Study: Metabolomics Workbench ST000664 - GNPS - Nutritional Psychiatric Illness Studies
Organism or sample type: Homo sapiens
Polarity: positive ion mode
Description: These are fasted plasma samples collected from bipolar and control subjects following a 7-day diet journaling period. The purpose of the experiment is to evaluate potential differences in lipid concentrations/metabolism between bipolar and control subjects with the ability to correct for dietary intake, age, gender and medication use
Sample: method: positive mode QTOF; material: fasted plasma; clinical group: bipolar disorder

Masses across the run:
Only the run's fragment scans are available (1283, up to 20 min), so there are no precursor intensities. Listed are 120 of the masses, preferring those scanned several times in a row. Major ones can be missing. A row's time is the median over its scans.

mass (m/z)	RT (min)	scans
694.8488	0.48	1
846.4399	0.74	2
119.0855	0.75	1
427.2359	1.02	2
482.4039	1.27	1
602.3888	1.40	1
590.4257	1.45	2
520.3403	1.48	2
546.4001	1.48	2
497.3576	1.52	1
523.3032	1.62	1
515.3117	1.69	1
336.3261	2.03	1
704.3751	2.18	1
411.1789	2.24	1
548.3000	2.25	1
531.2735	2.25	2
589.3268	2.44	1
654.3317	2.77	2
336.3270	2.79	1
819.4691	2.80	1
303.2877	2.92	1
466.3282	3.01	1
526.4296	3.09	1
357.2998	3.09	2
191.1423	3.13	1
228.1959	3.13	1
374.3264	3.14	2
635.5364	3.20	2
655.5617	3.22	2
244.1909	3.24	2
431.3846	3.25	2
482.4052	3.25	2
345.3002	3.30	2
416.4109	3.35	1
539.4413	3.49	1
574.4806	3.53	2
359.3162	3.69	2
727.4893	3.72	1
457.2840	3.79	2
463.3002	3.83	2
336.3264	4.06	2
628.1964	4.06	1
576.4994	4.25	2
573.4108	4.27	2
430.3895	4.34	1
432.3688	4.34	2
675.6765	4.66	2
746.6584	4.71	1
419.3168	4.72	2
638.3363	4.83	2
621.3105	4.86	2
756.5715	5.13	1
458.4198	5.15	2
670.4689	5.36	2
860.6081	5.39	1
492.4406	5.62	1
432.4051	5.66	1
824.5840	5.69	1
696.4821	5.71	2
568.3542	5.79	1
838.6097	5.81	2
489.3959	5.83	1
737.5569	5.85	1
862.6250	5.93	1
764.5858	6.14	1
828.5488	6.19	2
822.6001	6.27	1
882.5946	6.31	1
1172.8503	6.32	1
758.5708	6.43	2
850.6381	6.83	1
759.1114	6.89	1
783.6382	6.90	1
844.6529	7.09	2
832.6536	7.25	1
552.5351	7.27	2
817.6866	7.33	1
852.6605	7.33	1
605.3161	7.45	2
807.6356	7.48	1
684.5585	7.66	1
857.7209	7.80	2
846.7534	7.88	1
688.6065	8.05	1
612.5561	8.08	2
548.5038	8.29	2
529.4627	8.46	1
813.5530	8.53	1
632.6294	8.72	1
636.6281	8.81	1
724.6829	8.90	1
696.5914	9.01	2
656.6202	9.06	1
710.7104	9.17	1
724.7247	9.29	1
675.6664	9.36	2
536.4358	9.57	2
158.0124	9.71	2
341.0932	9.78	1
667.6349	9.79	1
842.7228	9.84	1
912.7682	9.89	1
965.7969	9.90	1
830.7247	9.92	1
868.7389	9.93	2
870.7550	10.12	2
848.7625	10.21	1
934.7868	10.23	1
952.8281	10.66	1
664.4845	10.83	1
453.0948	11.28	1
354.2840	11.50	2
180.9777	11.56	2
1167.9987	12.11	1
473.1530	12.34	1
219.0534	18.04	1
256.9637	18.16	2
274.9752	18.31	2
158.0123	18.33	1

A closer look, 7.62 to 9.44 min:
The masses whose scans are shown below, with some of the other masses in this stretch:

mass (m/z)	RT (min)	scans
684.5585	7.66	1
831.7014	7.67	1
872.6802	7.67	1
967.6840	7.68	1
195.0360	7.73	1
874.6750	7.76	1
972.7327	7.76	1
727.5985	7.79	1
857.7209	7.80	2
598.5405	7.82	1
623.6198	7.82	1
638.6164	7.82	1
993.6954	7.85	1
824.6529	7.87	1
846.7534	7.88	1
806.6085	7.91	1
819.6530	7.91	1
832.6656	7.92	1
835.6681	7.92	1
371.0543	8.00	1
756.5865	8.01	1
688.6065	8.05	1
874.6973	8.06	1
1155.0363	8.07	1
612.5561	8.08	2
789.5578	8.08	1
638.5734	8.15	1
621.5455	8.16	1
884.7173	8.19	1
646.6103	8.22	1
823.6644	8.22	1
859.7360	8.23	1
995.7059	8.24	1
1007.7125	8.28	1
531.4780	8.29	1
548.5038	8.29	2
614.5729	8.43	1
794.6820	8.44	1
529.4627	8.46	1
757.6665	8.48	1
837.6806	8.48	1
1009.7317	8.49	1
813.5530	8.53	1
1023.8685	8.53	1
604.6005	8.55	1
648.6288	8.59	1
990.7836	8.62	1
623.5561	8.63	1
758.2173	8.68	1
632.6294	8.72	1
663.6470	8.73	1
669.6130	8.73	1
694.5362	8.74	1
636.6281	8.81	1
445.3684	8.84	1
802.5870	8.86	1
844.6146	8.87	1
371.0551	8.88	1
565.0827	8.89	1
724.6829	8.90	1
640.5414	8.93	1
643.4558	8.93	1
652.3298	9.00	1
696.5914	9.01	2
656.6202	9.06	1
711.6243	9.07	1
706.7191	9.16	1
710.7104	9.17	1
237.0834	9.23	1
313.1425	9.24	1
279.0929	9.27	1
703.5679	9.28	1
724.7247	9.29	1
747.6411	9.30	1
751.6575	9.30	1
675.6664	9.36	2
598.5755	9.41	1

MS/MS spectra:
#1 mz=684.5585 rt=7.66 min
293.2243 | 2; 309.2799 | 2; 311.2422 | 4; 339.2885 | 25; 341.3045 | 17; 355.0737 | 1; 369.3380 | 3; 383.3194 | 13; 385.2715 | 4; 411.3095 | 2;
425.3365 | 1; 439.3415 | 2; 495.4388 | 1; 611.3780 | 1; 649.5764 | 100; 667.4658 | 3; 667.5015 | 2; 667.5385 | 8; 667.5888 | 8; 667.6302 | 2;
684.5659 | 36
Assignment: Composition C43H74NO5+; not identified further. A better scan would help confirm this.

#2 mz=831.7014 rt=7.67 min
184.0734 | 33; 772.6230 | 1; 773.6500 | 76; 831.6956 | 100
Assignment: Ion formula probably C48H97NO7P+. What was isolated is the M+1 isotope of that ion.

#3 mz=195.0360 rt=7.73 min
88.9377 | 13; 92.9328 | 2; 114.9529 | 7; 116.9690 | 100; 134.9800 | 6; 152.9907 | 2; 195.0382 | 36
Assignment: Reads as inorganic or metal-containing ion.

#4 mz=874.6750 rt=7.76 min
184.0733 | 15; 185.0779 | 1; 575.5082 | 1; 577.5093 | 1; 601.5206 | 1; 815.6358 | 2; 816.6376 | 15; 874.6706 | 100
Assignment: Ion formula probably C52H93NO7P+. A better scan would help confirm this.
Annotated peaks:
184.0733 = C5H15NO4P+
601.5206 = C39H69O4+
815.6358 = C50H88O6P+ (loss of C2H5NO)
874.6706 = C52H93NO7P+ precursor

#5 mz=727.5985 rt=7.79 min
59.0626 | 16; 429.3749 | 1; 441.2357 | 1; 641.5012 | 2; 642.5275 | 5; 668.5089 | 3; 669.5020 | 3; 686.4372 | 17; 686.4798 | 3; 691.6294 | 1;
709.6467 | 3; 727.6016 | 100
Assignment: Ion formula probably C45H79N2O5+. This ion alone may not settle the call.

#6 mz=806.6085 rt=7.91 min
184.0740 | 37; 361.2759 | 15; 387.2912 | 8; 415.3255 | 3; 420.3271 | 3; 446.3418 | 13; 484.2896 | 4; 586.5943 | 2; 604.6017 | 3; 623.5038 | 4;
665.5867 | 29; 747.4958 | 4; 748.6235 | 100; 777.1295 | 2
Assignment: Composition C47H85NO7P+; not identified further. A better scan would help confirm this.

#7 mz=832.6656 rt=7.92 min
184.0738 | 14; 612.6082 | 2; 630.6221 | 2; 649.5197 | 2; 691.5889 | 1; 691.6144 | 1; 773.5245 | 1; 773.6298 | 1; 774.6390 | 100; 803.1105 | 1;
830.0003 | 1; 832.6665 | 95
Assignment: Likely the lipid HexCer 42:2;O2 (C48H91NO8, [M+Na]+). This ion alone may not settle the call.

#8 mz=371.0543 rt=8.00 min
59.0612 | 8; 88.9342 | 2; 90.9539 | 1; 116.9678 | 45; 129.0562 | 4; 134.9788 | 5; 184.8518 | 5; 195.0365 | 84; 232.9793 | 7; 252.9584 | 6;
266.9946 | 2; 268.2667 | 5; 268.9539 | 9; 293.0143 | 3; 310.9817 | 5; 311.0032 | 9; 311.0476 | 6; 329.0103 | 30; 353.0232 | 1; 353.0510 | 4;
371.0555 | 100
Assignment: Reads as metal adduct ion.

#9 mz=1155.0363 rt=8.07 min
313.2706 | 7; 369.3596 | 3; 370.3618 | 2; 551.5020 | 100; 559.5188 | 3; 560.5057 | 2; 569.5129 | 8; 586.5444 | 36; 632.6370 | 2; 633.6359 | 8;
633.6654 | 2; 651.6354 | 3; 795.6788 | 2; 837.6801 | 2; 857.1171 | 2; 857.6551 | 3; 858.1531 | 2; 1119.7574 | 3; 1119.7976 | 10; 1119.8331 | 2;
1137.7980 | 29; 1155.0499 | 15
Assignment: Composition C70H140NO10+; not identified further. This ion alone may not settle the call. Some main peaks are unassigned, so the spectrum may be mixed.

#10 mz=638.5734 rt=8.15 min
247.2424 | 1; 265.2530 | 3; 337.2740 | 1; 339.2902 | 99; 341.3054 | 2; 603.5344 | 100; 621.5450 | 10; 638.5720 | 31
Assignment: [M+NH4]+ of DG 18:1_18:1, C39H72O5 (rule-based lipid annotation). Chain lengths come from the fragments; sn-positions and double-bond positions are open.
Annotated peaks:
339.2902 = C21H39O3+
603.5344 = C39H71O4+ (loss of H2O + NH3)
621.5450 = C39H73O5+ (loss of NH3)
638.5720 = C39H76NO5+ precursor

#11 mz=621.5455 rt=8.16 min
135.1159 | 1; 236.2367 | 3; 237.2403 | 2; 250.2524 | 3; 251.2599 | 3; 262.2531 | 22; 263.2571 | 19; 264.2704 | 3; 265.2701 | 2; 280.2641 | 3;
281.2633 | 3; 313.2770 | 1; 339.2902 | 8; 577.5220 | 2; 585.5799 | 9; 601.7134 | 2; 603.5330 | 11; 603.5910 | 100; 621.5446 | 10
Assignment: Comes out with scan 10, and the two masses fit one molecule, C39H72O5, as [M+NH4]+ there and [M+H]+ here. So this ion is probably C39H73O5+.

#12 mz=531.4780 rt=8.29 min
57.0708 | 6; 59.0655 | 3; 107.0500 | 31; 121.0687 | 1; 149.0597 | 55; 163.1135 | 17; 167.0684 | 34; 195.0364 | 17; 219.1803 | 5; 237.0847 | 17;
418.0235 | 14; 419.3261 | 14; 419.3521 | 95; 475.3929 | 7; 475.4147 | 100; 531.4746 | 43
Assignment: [M+H]+ of C35H62O3; probably Irganox 1076, CCCCCCCCCCCCCCCCCCOC(=O)CCc1cc(C(C)(C)C)c(O)c(C(C)(C)C)c1 or a near isomer. Likely class: Fatty Acyls.
Annotated peaks:
57.0708 = C4H9+
107.0500 = C7H7O+
149.0597 = C9H9O2+
163.1135 = C11H15O+
419.3521 = C27H47O3+
475.4147 = C31H55O3+ (loss of C4H8)
531.4746 = C35H63O3+ precursor

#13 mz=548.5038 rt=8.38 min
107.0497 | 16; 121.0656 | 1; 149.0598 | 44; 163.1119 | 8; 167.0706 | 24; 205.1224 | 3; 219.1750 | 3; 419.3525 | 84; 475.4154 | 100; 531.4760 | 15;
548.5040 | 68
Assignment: Appears at about the same time as scan 12, and the two masses fit one molecule, C35H62O3, as [M+H]+ there and [M+NH4]+ here. [M+NH4]+ of C35H62O3; probably Irganox 1076, CCCCCCCCCCCCCCCCCCOC(=O)CCc1cc(C(C)(C)C)c(O)c(C(C)(C)C)c1 or a near isomer.
Annotated peaks:
107.0497 = C7H7O+
149.0598 = C9H9O2+
163.1119 = C11H15O+
167.0706 = C9H11O3+
419.3525 = C27H47O3+
475.4154 = C31H55O3+ (loss of C4H11N)
531.4760 = C35H63O3+ (loss of NH3)
548.5040 = C35H66NO3+ precursor

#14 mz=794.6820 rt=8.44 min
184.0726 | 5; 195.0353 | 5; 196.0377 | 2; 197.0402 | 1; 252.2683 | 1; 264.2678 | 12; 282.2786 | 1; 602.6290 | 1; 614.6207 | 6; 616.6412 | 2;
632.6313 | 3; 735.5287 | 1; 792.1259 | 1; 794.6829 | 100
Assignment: Mass differences fit C6H10O5 to 632.6313, C6H12O6 to 614.6207.

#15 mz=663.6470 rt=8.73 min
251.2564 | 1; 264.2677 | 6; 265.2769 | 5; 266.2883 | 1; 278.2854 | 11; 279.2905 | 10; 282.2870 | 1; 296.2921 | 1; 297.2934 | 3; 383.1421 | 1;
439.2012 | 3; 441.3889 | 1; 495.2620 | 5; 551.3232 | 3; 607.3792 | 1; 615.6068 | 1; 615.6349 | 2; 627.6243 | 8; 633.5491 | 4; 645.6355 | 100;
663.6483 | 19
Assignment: Ion formula probably C43H84NO3+. What was isolated is the M+1 isotope of that ion.

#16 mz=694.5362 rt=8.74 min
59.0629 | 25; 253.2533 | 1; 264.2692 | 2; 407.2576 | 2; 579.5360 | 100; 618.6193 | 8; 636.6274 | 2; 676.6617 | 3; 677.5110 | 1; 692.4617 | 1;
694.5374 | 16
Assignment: Ion formula probably C37H77NO8P+. This ion alone may not settle the call.

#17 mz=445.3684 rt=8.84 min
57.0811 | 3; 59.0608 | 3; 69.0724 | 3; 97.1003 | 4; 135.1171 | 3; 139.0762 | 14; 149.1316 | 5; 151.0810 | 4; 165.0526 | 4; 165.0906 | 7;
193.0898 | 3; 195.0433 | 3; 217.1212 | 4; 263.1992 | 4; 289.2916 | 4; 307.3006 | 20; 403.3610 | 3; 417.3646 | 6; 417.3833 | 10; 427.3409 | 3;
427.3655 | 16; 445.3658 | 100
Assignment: Composition C29H49O3+; not identified further. A better scan would help confirm this.

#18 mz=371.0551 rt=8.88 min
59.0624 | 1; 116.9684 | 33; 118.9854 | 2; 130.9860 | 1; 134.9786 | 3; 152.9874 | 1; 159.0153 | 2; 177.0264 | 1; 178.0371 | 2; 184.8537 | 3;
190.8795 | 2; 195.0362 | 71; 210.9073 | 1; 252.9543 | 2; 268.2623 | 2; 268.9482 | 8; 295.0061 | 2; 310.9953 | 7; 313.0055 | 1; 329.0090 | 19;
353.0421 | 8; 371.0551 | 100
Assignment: Reads as metal adduct ion.

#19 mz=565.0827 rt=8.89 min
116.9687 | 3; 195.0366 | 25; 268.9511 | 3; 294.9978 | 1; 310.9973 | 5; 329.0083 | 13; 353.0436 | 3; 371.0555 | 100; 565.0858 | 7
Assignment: Ranked ion formulas (unconfirmed): C27H22N2O8PS+ 0.13.

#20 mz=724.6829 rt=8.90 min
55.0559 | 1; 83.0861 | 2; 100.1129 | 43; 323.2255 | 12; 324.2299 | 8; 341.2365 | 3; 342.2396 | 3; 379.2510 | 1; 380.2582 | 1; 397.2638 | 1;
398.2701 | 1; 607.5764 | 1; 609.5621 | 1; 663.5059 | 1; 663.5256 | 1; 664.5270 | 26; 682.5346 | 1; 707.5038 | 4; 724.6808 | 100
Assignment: Small ions: 100.1129 C6H14N+, 83.0861 C6H11+.

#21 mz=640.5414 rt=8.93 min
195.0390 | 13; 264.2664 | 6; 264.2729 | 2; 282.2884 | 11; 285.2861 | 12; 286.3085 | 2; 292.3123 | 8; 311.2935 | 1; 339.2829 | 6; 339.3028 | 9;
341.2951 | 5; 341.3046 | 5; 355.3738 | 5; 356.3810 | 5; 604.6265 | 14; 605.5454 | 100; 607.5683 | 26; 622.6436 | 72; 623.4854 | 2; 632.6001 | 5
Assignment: Reads as inorganic or metal-containing ion.

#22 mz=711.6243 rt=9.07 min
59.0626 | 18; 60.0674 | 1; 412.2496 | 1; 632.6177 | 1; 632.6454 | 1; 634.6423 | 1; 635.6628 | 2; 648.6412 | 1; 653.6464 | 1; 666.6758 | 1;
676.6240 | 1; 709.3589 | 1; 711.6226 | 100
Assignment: Ion formula probably C42H83N2O6+. This ion alone may not settle the call.

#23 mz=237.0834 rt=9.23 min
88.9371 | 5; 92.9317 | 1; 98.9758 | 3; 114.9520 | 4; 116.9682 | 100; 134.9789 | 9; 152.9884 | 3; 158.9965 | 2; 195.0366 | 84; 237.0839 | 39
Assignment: Reads as inorganic or metal-containing ion.

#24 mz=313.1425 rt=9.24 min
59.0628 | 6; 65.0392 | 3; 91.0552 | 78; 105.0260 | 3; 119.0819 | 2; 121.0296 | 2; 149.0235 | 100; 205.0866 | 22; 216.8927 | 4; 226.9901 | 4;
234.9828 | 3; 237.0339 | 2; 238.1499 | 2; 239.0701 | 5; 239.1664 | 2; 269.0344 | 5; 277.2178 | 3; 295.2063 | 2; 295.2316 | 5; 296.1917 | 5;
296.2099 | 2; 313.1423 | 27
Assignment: [M+H]+ of C19H20O4; probably Benzyl butyl phthalate, CCCCOC(=O)c1ccccc1C(=O)OCc1ccccc1 or a near isomer.
Annotated peaks:
91.0552 = C7H7+
149.0235 = C8H5O3+
205.0866 = C12H13O3+
239.0701 = C15H11O3+ (loss of C4H10O)
313.1423 = C19H21O4+ precursor
Possible structures for C19H20O4 [M+H]+ (probability):
Benzyl butyl phthalate, CCCCOC(=O)c1ccccc1C(=O)OCc1ccccc1, p=44%
other, p=56%

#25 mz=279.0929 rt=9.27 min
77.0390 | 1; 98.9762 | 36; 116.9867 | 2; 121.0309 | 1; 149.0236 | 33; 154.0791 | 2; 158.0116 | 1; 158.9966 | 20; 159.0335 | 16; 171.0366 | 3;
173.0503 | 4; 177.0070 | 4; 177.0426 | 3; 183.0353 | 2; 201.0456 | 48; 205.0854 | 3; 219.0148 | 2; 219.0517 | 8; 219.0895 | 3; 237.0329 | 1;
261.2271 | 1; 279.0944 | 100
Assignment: [M+H]+ of C18H15OP: Triphenylphosphine oxide, O=P(c1ccccc1)(c1ccccc1)c1ccccc1, or an isomer much like it.

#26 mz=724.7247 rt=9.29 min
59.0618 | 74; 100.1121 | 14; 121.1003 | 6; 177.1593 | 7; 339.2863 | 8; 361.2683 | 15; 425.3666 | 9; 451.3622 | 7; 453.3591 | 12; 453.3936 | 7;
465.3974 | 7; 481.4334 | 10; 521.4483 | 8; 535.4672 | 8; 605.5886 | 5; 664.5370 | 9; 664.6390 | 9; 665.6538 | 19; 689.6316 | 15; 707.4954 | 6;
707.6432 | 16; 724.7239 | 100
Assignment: Mass differences fit C3H9N to 665.6538. Small ions: 100.1121 C6H14N+, 59.0618 C2H7N2+.

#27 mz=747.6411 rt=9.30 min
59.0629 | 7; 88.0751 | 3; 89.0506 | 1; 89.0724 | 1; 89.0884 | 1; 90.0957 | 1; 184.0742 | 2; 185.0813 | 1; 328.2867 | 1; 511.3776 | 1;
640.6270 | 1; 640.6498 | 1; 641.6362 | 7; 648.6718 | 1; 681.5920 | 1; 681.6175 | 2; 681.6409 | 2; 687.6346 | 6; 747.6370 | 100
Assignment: Small ions: 89.0724 C3H9N2O+, 88.0751 C4H10NO+.

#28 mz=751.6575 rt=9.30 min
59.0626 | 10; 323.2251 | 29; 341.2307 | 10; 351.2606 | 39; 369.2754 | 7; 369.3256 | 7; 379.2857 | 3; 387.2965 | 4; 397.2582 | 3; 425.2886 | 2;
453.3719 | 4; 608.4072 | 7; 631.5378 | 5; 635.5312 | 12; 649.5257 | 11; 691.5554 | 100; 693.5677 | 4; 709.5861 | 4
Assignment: Ion formula probably C45H87N2O6+. This ion alone may not settle the call.
Annotated peaks:
341.2307 = C19H33O5+
369.2754 = C20H37N2O4+
453.3719 = C26H49N2O4+
635.5312 = C39H71O6+

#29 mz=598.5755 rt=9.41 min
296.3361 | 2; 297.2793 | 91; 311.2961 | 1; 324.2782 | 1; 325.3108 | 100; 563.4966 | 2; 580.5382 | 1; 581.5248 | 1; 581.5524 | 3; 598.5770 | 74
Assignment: Likely formula C37H72O4 ([M+NH4]+, ion C37H76NO4+).
Annotated peaks:
297.2793 = C19H37O2+
325.3108 = C21H41O2+
598.5770 = C37H76NO4+ precursor
Possible structures for C37H72O4 [M+NH4]+ (probability):
2-hexadecanoyloxypropyl octadecanoate, CCCCCCCCCCCCCCCCCC(=O)OCC(C)OC(=O)CCCCCCCCCCCCCCC, p=18%
1-hexadecanoyloxypropan-2-yl octadecanoate, CCCCCCCCCCCCCCCCCC(=O)OC(C)COC(=O)CCCCCCCCCCCCCCC, p=18%
3-hexadecanoyloxypropyl octadecanoate, CCCCCCCCCCCCCCCCCC(=O)OCCCOC(=O)CCCCCCCCCCCCCCC, p=4%
other, p=60%

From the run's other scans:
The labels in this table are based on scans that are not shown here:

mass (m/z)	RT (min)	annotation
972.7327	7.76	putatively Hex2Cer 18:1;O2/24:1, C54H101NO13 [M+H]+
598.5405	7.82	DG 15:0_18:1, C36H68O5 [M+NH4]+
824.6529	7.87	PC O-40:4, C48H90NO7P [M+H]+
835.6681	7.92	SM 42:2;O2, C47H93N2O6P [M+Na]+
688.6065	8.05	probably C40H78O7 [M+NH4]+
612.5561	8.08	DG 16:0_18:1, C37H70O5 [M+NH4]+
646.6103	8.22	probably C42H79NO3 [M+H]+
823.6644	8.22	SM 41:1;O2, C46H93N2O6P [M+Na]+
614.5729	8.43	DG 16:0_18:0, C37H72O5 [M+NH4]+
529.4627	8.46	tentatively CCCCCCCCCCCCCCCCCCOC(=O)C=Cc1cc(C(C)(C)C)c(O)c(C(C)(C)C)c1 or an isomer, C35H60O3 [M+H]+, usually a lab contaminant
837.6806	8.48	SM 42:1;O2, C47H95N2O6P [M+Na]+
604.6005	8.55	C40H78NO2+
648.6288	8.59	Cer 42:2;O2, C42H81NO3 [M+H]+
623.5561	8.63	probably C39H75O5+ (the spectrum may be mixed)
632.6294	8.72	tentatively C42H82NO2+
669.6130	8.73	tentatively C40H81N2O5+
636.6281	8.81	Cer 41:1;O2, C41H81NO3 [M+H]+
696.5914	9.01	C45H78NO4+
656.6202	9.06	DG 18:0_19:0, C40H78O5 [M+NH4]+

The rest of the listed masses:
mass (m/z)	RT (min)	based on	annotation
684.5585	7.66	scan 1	probably C43H74NO5+
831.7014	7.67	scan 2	perhaps an isotope peak of C48H97NO7P+
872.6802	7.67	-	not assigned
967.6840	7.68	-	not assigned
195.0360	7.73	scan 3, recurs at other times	probably an inorganic or metal-containing ion (perhaps background, or a peak's tail)
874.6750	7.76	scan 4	tentatively C52H93NO7P+
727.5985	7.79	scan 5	tentatively C45H79N2O5+
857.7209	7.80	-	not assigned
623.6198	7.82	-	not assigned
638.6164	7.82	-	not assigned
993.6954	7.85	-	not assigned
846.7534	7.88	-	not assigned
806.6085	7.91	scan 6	probably C47H85NO7P+
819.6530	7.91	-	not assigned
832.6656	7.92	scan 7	likely HexCer 42:2;O2, C48H91NO8 [M+Na]+
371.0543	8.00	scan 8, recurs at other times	probably a metal adduct ion (perhaps background, or a peak's tail)
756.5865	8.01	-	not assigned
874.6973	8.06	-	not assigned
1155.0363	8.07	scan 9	probably C70H140NO10+ (the spectrum may be mixed)
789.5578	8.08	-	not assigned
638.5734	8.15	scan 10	DG 18:1_18:1, C39H72O5 [M+NH4]+
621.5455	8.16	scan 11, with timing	probably [M+H]+ of the molecule that gives 638.5734 (DG 18:1_18:1)
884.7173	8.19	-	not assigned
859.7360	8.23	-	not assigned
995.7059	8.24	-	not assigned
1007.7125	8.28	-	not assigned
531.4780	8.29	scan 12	likely Irganox 1076 or an isomer, C35H62O3 [M+H]+, usually a lab contaminant
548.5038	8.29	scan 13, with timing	probably [M+NH4]+ of the molecule that gives 531.4780 (likely Irganox 1076 or an isomer), usually a lab contaminant
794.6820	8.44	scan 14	not assigned
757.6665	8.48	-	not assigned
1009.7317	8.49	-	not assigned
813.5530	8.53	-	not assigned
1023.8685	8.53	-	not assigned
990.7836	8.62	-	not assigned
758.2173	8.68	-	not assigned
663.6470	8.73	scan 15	perhaps an isotope peak of C43H84NO3+
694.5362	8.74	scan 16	tentatively C37H77NO8P+
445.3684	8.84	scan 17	probably C29H49O3+
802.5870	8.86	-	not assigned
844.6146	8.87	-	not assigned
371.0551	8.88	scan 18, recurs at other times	probably a metal adduct ion (perhaps background, or a peak's tail)
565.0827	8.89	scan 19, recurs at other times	not assigned (perhaps background, or a peak's tail)
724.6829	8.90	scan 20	not assigned
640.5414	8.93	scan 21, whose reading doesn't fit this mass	not assigned
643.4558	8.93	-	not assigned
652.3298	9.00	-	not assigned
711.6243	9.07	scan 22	tentatively C42H83N2O6+
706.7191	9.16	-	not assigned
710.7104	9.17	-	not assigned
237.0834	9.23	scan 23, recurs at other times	probably an inorganic or metal-containing ion (perhaps background, or a peak's tail)
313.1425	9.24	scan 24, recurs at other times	likely Benzyl butyl phthalate or an isomer, C19H20O4 [M+H]+, usually a lab contaminant (perhaps background, or a peak's tail)
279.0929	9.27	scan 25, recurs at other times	likely Triphenylphosphine oxide or an isomer, C18H15OP [M+H]+, usually a lab contaminant (perhaps background, or a peak's tail)
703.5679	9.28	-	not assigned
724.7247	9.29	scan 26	not assigned
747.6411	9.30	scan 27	not assigned
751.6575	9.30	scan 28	tentatively C45H87N2O6+
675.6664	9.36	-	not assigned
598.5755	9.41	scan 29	probably C37H72O4 [M+NH4]+

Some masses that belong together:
- At 8.15 min, 2 masses probably come from one molecule, DG 18:1_18:1 (C39H72O5): 638.5734 [M+NH4]+ and 621.5455 [M+H]+.
- At 8.29 min, 2 masses probably come from one molecule, likely Irganox 1076 or an isomer (C35H62O3), usually a lab contaminant: 531.4780 [M+H]+ and 548.5038 [M+NH4]+.